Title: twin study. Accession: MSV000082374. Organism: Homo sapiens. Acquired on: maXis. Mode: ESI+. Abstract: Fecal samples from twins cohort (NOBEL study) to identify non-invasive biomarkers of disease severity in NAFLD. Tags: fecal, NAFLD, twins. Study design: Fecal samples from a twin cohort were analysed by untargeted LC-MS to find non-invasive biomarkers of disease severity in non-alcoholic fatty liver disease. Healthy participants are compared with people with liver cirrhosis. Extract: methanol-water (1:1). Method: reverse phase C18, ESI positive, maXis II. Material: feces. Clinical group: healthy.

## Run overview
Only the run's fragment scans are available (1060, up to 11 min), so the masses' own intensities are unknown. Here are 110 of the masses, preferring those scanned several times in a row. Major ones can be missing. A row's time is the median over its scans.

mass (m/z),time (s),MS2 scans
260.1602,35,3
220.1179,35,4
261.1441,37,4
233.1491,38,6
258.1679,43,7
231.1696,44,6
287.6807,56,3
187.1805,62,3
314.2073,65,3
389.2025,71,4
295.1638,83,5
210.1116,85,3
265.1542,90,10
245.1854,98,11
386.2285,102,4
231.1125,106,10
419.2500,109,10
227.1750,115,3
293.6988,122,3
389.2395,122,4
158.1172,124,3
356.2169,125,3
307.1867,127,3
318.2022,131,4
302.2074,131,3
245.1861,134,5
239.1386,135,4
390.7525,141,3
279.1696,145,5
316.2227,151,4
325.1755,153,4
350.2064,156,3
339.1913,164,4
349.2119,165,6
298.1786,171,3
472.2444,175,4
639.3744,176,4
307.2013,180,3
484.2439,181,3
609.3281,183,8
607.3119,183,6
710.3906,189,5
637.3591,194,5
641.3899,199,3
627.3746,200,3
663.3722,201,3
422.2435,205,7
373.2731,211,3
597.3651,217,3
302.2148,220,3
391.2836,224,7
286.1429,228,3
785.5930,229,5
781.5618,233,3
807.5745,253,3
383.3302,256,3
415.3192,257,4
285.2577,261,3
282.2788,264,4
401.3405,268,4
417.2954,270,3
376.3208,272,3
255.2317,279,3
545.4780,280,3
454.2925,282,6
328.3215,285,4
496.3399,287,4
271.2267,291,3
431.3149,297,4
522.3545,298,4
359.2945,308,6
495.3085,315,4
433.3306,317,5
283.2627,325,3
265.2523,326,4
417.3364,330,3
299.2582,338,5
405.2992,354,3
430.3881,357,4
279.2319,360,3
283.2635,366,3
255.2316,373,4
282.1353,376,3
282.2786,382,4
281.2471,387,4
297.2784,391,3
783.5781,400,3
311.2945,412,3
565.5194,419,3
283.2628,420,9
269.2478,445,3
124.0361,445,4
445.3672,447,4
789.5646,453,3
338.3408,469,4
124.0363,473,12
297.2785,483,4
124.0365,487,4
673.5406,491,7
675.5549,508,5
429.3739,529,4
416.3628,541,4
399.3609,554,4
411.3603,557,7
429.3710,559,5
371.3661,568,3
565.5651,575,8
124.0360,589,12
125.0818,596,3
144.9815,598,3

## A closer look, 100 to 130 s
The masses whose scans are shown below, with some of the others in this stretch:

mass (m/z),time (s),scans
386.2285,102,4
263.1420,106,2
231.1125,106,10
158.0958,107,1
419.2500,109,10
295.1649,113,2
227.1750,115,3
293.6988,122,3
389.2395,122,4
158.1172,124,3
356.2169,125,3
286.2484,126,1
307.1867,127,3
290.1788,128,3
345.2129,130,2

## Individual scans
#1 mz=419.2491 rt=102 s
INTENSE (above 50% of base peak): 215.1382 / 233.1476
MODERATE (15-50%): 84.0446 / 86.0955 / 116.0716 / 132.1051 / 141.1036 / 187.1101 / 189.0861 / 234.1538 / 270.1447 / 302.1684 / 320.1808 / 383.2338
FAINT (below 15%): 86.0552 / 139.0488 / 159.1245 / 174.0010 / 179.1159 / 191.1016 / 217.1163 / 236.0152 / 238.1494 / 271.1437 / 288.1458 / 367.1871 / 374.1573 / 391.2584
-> Ion C18H35N4O7+, likely [M+H]+ of C18H34N4O7; structure open. (p = 0.93). Class: Polypeptides. This scan alone may not settle the call.
Chance of each structure for C18H34N4O7 [M+H]+:
- 0.06 CC(C)CC(NC(=O)C(NC(=O)C(CO)NC(=O)C(N)C(C)C)C(C)O)C(=O)O (in silico)
- 0.05 CCC(C)C(NC(=O)C(NC(=O)C(CO)NC(=O)C(N)C(C)C)C(C)O)C(=O)O (in silico)
- 0.89 something else

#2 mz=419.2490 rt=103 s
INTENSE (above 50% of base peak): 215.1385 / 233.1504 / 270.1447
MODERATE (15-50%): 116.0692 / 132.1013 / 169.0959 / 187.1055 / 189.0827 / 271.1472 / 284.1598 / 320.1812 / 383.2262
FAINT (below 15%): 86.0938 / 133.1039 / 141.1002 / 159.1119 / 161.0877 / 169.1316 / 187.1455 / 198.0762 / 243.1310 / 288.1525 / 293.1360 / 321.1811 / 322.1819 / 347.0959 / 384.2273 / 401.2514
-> Precursor loses 2 H2O to 383.2262. Peaks explained: 383.2262 C18H31N4O5+, 270.1447 C12H20N3O4+, 215.1385 C10H19N2O3+. Ion C18H35N4O7+, likely [M+H]+ of C18H34N4O7; structure open. (p = 0.95).
Chance of each structure for C18H34N4O7 [M+H]+:
- 0.07 CC(C)CC(NC(=O)C(NC(=O)C(CO)NC(=O)C(N)C(C)C)C(C)O)C(=O)O (in silico)
- 0.05 CCC(C)C(NC(=O)C(NC(=O)C(CO)NC(=O)C(N)C(C)C)C(C)O)C(=O)O (in silico)
- 0.88 something else

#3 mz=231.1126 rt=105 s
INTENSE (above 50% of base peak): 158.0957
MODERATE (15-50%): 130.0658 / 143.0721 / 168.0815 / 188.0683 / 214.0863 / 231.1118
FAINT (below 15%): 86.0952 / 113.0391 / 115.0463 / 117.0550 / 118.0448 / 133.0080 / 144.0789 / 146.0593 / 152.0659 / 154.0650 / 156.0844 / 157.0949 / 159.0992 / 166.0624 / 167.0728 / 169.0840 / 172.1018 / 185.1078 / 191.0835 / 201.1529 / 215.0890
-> Precursor loses NH3 to 214.0863. [M+H]+ of C13H14N2O2, probably Tetrahydroharman-3-carboxylic acid, CC1NC(C(=O)O)Cc2c1[nH]c1ccccc21. (p = 0.80). Class: Harmala alkaloids. This scan alone may not settle the call.
Chance of each structure for C13H14N2O2 [M+H]+:
- 0.80 Tetrahydroharman-3-carboxylic acid, CC1NC(C(=O)O)Cc2c1[nH]c1ccccc21
- 0.20 something else

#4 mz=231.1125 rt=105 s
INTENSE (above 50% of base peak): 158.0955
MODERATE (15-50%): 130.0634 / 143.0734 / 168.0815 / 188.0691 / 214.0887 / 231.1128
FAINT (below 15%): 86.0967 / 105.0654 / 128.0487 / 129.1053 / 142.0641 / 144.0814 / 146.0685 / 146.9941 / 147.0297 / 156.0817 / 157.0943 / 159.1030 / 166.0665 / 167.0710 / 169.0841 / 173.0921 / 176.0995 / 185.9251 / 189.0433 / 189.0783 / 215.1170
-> The ion is C13H15N2O2+. This scan alone may not settle the call.

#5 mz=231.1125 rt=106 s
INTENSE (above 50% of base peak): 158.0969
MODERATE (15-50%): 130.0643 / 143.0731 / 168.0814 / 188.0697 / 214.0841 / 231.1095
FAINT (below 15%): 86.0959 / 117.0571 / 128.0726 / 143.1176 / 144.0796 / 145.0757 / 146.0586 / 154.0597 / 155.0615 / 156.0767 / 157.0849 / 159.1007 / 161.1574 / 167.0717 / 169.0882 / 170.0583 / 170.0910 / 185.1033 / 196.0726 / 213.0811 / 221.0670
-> The ion is C13H15N2O2+. This scan alone may not settle the call.

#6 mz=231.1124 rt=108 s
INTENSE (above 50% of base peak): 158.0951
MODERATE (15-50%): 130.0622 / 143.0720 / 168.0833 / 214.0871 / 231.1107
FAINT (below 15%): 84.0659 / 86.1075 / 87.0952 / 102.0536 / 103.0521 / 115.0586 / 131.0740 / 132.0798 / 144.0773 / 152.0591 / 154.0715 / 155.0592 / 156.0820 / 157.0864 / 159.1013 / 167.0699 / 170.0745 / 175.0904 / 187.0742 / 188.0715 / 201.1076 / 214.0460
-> Tentatively Tetrahydroharman-3-carboxylic acid, CC1NC(C(=O)O)Cc2c1[nH]c1ccccc21 (C13H14N2O2, [M+H]+). This scan alone may not settle the call. (p = 0.68).
Chance of each structure for C13H14N2O2 [M+H]+:
- 0.68 Tetrahydroharman-3-carboxylic acid, CC1NC(C(=O)O)Cc2c1[nH]c1ccccc21
- 0.03 CC1c2c([nH]c3ccccc23)CNC1C(=O)O
- 0.29 something else

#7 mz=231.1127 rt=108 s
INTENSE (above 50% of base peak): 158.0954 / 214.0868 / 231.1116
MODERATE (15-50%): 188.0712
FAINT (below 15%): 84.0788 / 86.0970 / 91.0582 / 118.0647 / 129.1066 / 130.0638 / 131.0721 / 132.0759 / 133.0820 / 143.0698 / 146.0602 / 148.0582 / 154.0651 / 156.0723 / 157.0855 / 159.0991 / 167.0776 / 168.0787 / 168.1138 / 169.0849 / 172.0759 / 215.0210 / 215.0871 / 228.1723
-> Precursor loses NH3 to 214.0868. The ion is C13H15N2O2+. This scan alone may not settle the call.

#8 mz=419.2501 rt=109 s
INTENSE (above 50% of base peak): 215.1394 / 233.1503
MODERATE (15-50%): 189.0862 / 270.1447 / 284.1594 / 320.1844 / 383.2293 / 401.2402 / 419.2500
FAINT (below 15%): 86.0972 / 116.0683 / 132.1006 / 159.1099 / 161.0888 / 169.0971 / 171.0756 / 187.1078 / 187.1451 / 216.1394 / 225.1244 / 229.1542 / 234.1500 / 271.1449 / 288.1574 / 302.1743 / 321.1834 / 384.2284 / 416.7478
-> Precursor loses H2O to 401.2402, 2 H2O to 383.2293. Fragment formulas: 383.2293 C18H31N4O5+, 270.1447 C12H20N3O4+, 215.1394 C10H19N2O3+. Ion C18H35N4O7+, likely [M+H]+ of C18H34N4O7; structure open. (p = 0.99). Class: Polypeptides.
Chance of each structure for C18H34N4O7 [M+H]+:
- 0.07 CC(C)CC(NC(=O)C(NC(=O)C(CO)NC(=O)C(N)C(C)C)C(C)O)C(=O)O (in silico)
- 0.05 CCC(C)C(NC(=O)C(NC(=O)C(CO)NC(=O)C(N)C(C)C)C(C)O)C(=O)O (in silico)
- 0.88 something else

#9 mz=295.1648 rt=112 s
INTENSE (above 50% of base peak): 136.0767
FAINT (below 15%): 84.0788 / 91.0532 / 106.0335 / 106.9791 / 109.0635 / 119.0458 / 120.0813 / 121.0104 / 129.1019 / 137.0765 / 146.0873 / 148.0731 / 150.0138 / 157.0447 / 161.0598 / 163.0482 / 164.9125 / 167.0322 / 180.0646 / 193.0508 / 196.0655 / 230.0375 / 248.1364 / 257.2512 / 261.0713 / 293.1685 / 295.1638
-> The ion is C15H23N2O4+.

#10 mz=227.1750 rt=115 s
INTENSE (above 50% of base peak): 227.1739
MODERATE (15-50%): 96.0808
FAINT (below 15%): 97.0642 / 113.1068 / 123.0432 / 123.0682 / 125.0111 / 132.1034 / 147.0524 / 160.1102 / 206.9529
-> Peaks explained: 123.0432 C7H7O2+, 113.1068 C6H13N2+, 97.0642 C6H9O+, 96.0808 C6H10N+. Ion formula probably C12H23N2O2+. (p = 0.86)

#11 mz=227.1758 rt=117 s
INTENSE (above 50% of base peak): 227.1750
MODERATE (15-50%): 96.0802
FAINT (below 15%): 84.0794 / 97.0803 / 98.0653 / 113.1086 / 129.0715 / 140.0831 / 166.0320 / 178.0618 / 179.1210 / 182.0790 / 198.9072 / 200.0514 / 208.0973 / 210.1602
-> Ion formula probably C12H23N2O2+. This scan alone may not settle the call. (p = 0.84)

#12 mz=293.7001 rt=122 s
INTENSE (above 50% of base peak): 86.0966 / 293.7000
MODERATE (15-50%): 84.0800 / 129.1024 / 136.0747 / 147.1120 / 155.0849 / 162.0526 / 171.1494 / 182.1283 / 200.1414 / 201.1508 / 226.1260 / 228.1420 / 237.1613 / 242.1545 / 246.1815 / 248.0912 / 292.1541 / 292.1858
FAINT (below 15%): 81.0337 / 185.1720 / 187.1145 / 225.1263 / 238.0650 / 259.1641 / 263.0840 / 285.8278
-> Low-mass fragments fit 86.0966 C5H12N+, 84.0800 C5H10N+, 81.0337 C5H5O+.

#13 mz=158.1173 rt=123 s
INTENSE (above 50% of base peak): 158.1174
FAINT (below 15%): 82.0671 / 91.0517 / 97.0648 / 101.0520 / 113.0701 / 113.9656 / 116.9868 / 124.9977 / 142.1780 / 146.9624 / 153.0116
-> The ion is C8H16NO2+.

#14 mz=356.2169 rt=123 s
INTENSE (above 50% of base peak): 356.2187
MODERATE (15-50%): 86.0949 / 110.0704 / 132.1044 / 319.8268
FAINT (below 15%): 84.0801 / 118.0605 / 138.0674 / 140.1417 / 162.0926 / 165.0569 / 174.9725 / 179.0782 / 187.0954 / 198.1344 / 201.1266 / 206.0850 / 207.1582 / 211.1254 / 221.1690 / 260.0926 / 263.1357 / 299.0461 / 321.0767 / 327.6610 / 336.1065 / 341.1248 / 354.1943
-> Ion formula probably C17H30N3O5+. This scan alone may not settle the call.

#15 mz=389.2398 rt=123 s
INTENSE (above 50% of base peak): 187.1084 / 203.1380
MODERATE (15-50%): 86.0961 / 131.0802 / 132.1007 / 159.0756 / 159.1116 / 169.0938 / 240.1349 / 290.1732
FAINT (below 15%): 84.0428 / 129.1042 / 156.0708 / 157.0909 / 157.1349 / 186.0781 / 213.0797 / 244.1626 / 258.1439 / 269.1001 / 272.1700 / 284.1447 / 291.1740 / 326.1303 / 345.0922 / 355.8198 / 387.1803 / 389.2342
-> Assigned ions: 203.1380 C9H19N2O3+, 159.1116 C7H15N2O2+, 131.0802 C5H11N2O2+. Ion C17H33N4O6+, likely [M+H]+ of C17H32N4O6; structure open. (p = 0.96).
Chance of each structure for C17H32N4O6 [M+H]+:
- 0.06 CC(C)CC(NC(=O)C(C)NC(=O)C(CO)NC(=O)C(N)C(C)C)C(=O)O (in silico)
- 0.04 CCC(C)C(NC(=O)C(C)NC(=O)C(CO)NC(=O)C(N)C(C)C)C(=O)O (in silico)
- 0.90 something else

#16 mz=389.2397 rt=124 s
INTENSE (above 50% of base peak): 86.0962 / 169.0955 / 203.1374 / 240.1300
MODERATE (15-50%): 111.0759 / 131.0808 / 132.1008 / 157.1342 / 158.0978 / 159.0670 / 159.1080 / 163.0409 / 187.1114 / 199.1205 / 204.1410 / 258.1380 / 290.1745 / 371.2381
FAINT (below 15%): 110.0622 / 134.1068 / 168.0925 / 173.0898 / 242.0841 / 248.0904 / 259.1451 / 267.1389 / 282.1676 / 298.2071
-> Ion C17H33N4O6+, likely [M+H]+ of C17H32N4O6; structure open. (p = 0.93) Class: Polypeptides. This scan alone may not settle the call.

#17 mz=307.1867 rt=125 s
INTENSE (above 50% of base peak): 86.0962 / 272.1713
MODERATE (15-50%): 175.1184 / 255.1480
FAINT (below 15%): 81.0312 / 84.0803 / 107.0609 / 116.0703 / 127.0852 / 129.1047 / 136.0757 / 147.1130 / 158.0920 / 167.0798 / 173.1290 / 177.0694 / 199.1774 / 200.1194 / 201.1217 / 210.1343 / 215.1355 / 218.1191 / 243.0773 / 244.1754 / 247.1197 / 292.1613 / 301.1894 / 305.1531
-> Low-mass fragments fit 116.0703 C5H10NO2+, 86.0962 C5H12N+, 84.0803 C5H10N+.

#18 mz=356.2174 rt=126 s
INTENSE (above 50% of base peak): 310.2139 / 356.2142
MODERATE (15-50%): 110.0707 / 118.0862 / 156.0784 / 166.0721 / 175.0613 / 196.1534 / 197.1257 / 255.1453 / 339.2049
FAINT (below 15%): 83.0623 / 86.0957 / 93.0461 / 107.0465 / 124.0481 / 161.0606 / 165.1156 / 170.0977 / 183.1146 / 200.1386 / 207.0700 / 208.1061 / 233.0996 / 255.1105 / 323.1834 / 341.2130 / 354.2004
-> Ion formula probably C17H30N3O5+. This scan alone may not settle the call.

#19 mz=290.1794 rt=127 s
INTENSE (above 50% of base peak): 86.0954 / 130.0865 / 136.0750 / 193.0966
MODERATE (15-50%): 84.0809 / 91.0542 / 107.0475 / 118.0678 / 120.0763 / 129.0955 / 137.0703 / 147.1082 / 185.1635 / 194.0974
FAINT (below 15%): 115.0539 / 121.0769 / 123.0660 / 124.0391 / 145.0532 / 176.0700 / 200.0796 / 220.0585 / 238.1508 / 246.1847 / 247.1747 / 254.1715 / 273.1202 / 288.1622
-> Low-mass fragments fit 130.0865 C6H12NO2+, 86.0954 C5H12N+, 84.0809 C5H10N+.

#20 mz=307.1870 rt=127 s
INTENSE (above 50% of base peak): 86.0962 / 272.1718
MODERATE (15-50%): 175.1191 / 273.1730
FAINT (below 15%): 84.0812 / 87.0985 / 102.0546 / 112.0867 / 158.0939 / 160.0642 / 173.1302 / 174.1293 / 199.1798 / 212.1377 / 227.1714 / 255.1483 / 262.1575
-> Low-mass fragments fit 86.0962 C5H12N+, 84.0812 C5H10N+.

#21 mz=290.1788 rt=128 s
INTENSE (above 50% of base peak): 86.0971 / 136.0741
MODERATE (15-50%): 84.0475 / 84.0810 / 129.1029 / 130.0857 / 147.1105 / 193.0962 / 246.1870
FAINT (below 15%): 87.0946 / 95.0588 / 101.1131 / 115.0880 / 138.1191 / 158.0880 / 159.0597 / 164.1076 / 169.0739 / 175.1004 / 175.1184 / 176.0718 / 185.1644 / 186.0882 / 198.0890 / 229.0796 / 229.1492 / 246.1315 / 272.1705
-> Low-mass fragments fit 84.0810 C5H10N+.

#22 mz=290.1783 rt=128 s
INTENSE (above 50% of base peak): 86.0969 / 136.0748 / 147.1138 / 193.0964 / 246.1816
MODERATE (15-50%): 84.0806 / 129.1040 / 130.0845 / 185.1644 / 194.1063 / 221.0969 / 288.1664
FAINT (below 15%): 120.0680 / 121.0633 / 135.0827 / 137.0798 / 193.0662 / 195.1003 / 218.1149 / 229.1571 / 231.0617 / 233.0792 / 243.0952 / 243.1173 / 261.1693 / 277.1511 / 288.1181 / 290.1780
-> Low-mass fragments fit 86.0969 C5H12N+, 84.0806 C5H10N+.

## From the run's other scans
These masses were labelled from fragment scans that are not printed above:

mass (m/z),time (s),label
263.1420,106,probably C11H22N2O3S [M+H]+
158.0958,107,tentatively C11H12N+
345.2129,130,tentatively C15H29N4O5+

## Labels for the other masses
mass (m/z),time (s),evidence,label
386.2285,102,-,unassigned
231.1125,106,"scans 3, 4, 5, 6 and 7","likely Tetrahydroharman-3-carboxylic acid, C13H14N2O2 [M+H]+"
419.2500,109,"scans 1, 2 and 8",probably C18H34N4O7 [M+H]+
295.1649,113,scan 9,probably C15H23N2O4+
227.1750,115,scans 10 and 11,tentatively C12H23N2O2+
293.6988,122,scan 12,unassigned
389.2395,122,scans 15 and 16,probably C17H32N4O6 [M+H]+
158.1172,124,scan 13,probably C8H16NO2+
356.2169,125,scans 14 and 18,tentatively C17H30N3O5+
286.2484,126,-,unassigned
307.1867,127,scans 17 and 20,unassigned
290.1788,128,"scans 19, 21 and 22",unassigned